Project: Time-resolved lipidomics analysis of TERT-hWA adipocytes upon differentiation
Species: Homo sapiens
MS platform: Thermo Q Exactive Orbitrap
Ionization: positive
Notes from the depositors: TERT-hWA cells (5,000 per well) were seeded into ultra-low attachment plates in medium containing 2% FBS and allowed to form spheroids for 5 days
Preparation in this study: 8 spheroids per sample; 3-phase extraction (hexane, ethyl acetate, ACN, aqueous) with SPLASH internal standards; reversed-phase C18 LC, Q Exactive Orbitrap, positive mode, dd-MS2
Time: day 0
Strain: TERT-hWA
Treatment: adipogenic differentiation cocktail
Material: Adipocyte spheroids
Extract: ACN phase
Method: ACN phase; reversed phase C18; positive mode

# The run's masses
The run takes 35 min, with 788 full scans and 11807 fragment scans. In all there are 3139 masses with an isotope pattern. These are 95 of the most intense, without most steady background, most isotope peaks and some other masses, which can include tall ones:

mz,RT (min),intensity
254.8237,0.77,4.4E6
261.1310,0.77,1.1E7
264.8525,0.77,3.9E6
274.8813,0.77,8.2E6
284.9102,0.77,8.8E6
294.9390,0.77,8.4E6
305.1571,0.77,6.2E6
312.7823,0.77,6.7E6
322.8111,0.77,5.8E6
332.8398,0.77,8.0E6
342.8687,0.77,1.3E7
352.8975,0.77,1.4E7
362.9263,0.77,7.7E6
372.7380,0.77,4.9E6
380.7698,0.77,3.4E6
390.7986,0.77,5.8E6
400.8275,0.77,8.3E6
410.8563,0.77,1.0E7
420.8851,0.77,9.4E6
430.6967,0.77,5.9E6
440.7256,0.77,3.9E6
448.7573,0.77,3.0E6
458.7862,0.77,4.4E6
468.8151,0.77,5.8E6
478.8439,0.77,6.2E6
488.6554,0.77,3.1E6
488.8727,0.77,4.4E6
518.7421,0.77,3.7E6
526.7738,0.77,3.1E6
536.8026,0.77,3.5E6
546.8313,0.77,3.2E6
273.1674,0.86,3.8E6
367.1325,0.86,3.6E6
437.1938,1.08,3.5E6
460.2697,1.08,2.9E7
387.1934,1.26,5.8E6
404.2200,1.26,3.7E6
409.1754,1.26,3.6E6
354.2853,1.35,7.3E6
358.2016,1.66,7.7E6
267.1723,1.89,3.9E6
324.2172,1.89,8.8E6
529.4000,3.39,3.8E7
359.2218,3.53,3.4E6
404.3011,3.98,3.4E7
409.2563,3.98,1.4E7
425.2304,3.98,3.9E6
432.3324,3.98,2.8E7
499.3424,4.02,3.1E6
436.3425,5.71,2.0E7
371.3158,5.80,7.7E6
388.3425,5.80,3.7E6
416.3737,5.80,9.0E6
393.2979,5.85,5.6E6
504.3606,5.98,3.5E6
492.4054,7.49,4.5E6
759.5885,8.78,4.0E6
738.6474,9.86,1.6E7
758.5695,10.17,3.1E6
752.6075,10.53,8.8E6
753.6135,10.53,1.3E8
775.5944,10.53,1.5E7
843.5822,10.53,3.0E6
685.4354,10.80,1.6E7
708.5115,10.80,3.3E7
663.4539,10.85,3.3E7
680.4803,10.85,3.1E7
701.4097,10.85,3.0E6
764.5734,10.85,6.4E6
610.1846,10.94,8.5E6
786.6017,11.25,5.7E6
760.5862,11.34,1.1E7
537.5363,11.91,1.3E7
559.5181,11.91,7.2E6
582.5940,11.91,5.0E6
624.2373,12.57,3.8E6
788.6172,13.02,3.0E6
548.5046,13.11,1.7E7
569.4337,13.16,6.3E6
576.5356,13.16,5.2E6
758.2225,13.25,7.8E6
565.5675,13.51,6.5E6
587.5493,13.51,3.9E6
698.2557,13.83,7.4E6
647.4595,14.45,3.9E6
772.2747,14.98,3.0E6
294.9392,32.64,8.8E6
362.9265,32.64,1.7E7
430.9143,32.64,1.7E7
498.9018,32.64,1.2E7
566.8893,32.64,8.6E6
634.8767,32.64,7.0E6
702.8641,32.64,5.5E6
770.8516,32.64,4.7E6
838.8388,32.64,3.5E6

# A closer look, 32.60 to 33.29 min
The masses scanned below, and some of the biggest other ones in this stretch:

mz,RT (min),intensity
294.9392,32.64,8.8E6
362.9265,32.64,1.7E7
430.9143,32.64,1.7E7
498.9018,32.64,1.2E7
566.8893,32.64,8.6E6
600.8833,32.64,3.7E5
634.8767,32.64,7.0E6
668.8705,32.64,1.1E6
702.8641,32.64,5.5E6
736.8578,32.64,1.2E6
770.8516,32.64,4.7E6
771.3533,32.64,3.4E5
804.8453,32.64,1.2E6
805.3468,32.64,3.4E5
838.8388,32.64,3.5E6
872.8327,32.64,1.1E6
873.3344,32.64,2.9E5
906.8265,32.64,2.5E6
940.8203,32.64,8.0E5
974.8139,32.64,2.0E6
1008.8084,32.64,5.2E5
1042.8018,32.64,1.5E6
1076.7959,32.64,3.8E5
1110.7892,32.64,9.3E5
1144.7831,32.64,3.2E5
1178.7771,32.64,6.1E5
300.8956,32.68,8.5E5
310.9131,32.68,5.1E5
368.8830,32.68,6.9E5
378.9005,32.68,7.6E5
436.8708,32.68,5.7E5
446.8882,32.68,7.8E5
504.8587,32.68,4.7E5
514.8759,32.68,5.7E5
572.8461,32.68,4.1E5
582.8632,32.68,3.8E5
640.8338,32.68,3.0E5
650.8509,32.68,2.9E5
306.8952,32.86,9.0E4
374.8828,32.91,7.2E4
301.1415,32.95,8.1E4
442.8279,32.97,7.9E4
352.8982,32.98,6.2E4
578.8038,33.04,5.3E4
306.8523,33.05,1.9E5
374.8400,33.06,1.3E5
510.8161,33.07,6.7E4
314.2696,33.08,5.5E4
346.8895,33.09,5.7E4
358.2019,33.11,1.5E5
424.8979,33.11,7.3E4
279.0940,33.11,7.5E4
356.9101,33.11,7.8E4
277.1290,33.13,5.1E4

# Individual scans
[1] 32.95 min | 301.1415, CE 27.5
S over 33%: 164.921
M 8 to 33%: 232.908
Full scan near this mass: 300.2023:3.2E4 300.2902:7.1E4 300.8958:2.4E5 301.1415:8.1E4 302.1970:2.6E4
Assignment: Ion formula C16H22NaO4+; adduct and structure open. Another ion of the same compound would help confirm this. Some main peaks are unassigned, so the spectrum may be mixed. The spectrum may be mixed.

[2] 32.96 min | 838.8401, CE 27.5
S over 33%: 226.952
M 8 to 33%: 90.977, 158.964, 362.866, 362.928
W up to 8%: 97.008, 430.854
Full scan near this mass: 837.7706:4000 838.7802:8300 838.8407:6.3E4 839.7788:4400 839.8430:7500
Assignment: Likely salt cluster ion. A better scan would help confirm this.

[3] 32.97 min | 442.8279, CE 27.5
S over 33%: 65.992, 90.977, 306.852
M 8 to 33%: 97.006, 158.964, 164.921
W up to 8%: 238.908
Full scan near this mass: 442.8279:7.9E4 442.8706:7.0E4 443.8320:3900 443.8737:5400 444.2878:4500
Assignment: Likely inorganic or metal-containing ion.

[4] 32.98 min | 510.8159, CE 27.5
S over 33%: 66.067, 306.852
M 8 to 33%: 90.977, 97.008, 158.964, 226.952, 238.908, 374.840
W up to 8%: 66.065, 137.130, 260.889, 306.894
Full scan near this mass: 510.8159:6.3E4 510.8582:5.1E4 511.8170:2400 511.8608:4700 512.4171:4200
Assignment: Likely inorganic or metal-containing ion.

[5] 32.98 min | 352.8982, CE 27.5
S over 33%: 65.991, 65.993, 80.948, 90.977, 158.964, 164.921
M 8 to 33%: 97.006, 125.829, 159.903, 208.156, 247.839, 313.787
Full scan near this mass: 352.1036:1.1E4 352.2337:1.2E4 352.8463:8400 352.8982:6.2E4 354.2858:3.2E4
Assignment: Likely inorganic or metal-containing ion.

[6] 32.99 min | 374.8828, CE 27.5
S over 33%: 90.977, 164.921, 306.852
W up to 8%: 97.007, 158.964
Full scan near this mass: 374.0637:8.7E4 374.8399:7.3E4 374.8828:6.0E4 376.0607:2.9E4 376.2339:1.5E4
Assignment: Likely inorganic or metal-containing ion. The spectrum may be mixed.

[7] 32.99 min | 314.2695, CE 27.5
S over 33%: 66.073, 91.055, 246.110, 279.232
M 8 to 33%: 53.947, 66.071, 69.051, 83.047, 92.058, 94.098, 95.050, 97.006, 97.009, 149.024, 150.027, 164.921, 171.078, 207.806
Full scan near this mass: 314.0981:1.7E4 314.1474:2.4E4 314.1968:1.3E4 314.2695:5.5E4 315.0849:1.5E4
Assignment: Best ion formula, uncertain: C18H36NO3+. Another ion of the same compound would help confirm this. Some main peaks are unassigned, so the spectrum may be mixed. The spectrum may be mixed.

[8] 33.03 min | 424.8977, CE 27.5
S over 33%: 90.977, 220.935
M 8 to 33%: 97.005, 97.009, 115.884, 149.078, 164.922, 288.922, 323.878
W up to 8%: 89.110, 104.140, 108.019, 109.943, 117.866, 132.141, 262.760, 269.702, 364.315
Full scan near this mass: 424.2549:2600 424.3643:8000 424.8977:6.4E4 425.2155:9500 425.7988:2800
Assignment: Likely inorganic or metal-containing ion.

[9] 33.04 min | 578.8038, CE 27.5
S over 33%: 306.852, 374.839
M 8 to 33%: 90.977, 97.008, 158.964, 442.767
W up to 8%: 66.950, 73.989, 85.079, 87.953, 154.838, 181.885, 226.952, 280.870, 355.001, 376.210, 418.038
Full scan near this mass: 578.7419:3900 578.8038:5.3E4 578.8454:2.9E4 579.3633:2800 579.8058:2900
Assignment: Likely inorganic or metal-containing ion.

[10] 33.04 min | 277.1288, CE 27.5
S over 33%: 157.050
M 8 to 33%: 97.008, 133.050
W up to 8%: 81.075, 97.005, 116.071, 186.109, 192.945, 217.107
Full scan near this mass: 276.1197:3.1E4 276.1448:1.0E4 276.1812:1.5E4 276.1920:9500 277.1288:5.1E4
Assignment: [M+H]+ of C12H20O7, probably Triethyl citrate, CCOC(=O)CC(O)(CC(=O)OCC)C(=O)OCC. Class: Carboxylic acids and derivatives.
Ranked candidates for C12H20O7 [M+H]+:
- Triethyl citrate, CCOC(=O)CC(O)(CC(=O)OCC)C(=O)OCC (0.83)
- none of these (0.17)
Peak assignments:
- 217.107 C10H17O5+ loss of C2H4O2
- 157.050 C7H9O4+
- 133.050 C5H9O4+

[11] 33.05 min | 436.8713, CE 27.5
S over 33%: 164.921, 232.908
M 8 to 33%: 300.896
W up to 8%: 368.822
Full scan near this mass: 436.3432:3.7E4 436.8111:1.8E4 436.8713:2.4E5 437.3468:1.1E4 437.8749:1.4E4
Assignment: Likely inorganic or metal-containing ion.

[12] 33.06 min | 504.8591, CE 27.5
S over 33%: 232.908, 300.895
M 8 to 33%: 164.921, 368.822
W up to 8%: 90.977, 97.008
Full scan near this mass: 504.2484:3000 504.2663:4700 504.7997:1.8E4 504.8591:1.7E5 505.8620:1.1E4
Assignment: Likely inorganic or metal-containing ion.

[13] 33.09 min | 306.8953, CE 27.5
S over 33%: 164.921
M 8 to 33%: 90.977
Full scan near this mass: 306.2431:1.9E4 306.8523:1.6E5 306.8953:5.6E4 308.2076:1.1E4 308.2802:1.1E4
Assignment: Likely inorganic or metal-containing ion. The spectrum may be mixed.

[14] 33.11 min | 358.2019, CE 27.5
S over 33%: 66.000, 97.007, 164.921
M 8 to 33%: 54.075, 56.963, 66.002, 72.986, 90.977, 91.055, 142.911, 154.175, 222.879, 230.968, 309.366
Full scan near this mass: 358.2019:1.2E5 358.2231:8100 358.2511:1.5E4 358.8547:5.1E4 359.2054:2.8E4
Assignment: Best ion formula, uncertain: C21H28NO4+. A better scan would help confirm this. Some main peaks are unassigned, so the spectrum may be mixed.

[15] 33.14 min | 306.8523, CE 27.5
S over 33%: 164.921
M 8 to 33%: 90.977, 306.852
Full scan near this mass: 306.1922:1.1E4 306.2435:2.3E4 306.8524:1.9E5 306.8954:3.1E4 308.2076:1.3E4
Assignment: Likely inorganic or metal-containing ion.

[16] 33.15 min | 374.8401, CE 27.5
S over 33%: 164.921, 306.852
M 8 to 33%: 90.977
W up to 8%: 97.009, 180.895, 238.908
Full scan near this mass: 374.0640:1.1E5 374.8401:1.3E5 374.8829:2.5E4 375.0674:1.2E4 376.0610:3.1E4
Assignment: Likely inorganic or metal-containing ion.

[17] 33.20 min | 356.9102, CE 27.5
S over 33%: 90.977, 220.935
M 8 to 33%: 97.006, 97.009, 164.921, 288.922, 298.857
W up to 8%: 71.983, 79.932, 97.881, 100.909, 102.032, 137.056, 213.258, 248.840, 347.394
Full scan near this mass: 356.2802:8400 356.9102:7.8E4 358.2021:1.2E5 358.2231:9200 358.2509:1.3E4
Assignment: Likely inorganic or metal-containing ion. A better scan would help confirm this.

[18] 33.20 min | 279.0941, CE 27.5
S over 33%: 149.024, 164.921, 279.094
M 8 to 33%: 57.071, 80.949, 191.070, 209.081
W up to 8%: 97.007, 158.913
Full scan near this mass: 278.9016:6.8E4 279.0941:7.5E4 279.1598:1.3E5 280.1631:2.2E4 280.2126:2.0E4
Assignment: Best ion formula, uncertain: C18H16OP+. Some main peaks are unassigned, so the spectrum may be mixed. The spectrum may be mixed.

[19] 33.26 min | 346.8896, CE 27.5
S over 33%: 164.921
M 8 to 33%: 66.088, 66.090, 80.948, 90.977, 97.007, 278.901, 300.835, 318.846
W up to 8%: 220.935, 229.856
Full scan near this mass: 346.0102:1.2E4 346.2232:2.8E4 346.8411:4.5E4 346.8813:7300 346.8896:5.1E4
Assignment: Likely inorganic or metal-containing ion. The spectrum may be mixed.

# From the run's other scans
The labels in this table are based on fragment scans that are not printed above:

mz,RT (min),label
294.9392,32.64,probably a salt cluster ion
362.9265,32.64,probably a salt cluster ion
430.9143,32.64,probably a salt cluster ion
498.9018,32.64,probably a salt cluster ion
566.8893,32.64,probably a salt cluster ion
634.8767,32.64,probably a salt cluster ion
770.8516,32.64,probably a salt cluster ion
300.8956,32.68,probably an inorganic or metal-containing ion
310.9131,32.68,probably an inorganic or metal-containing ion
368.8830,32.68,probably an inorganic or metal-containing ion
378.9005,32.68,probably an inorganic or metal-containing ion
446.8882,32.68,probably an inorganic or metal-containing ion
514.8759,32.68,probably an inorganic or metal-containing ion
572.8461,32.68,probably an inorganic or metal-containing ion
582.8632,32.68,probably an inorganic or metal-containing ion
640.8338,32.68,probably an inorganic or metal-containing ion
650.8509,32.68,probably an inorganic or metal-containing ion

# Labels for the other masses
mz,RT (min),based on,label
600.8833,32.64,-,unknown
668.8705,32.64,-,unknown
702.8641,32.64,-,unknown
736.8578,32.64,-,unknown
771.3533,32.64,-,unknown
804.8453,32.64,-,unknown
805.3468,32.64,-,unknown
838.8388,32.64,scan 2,probably a salt cluster ion
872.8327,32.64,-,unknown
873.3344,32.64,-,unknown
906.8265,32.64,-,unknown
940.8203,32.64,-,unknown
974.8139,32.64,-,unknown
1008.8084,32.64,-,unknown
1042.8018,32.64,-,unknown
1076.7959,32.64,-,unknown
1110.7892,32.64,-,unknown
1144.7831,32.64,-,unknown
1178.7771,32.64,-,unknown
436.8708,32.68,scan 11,probably an inorganic or metal-containing ion
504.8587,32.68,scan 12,probably an inorganic or metal-containing ion
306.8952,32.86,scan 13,probably an inorganic or metal-containing ion
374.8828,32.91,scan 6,probably an inorganic or metal-containing ion
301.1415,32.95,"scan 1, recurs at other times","probably C16H22NaO4+ (the spectrum may be mixed) (perhaps background, or a peak's tail)"
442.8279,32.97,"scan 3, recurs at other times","probably an inorganic or metal-containing ion (perhaps background, or a peak's tail)"
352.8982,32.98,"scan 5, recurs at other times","probably an inorganic or metal-containing ion (perhaps background, or a peak's tail)"
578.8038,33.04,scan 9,probably an inorganic or metal-containing ion
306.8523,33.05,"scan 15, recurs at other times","probably an inorganic or metal-containing ion (perhaps background, or a peak's tail)"
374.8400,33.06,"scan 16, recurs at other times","probably an inorganic or metal-containing ion (perhaps background, or a peak's tail)"
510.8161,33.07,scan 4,probably an inorganic or metal-containing ion
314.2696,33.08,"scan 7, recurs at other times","tentatively C18H36NO3+ (the spectrum may be mixed) (perhaps background, or a peak's tail)"
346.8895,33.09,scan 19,probably an inorganic or metal-containing ion
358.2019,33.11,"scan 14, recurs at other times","tentatively C21H28NO4+ (the spectrum may be mixed) (perhaps background, or a peak's tail)"
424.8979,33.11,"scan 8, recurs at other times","probably an inorganic or metal-containing ion (perhaps background, or a peak's tail)"
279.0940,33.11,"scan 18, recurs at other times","tentatively C18H16OP+ (the spectrum may be mixed) (perhaps background, or a peak's tail)"
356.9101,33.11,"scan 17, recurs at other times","probably an inorganic or metal-containing ion (perhaps background, or a peak's tail)"
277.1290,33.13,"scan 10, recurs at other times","likely Triethyl citrate, C12H20O7 [M+H]+, usually a lab contaminant (perhaps background, or a peak's tail)"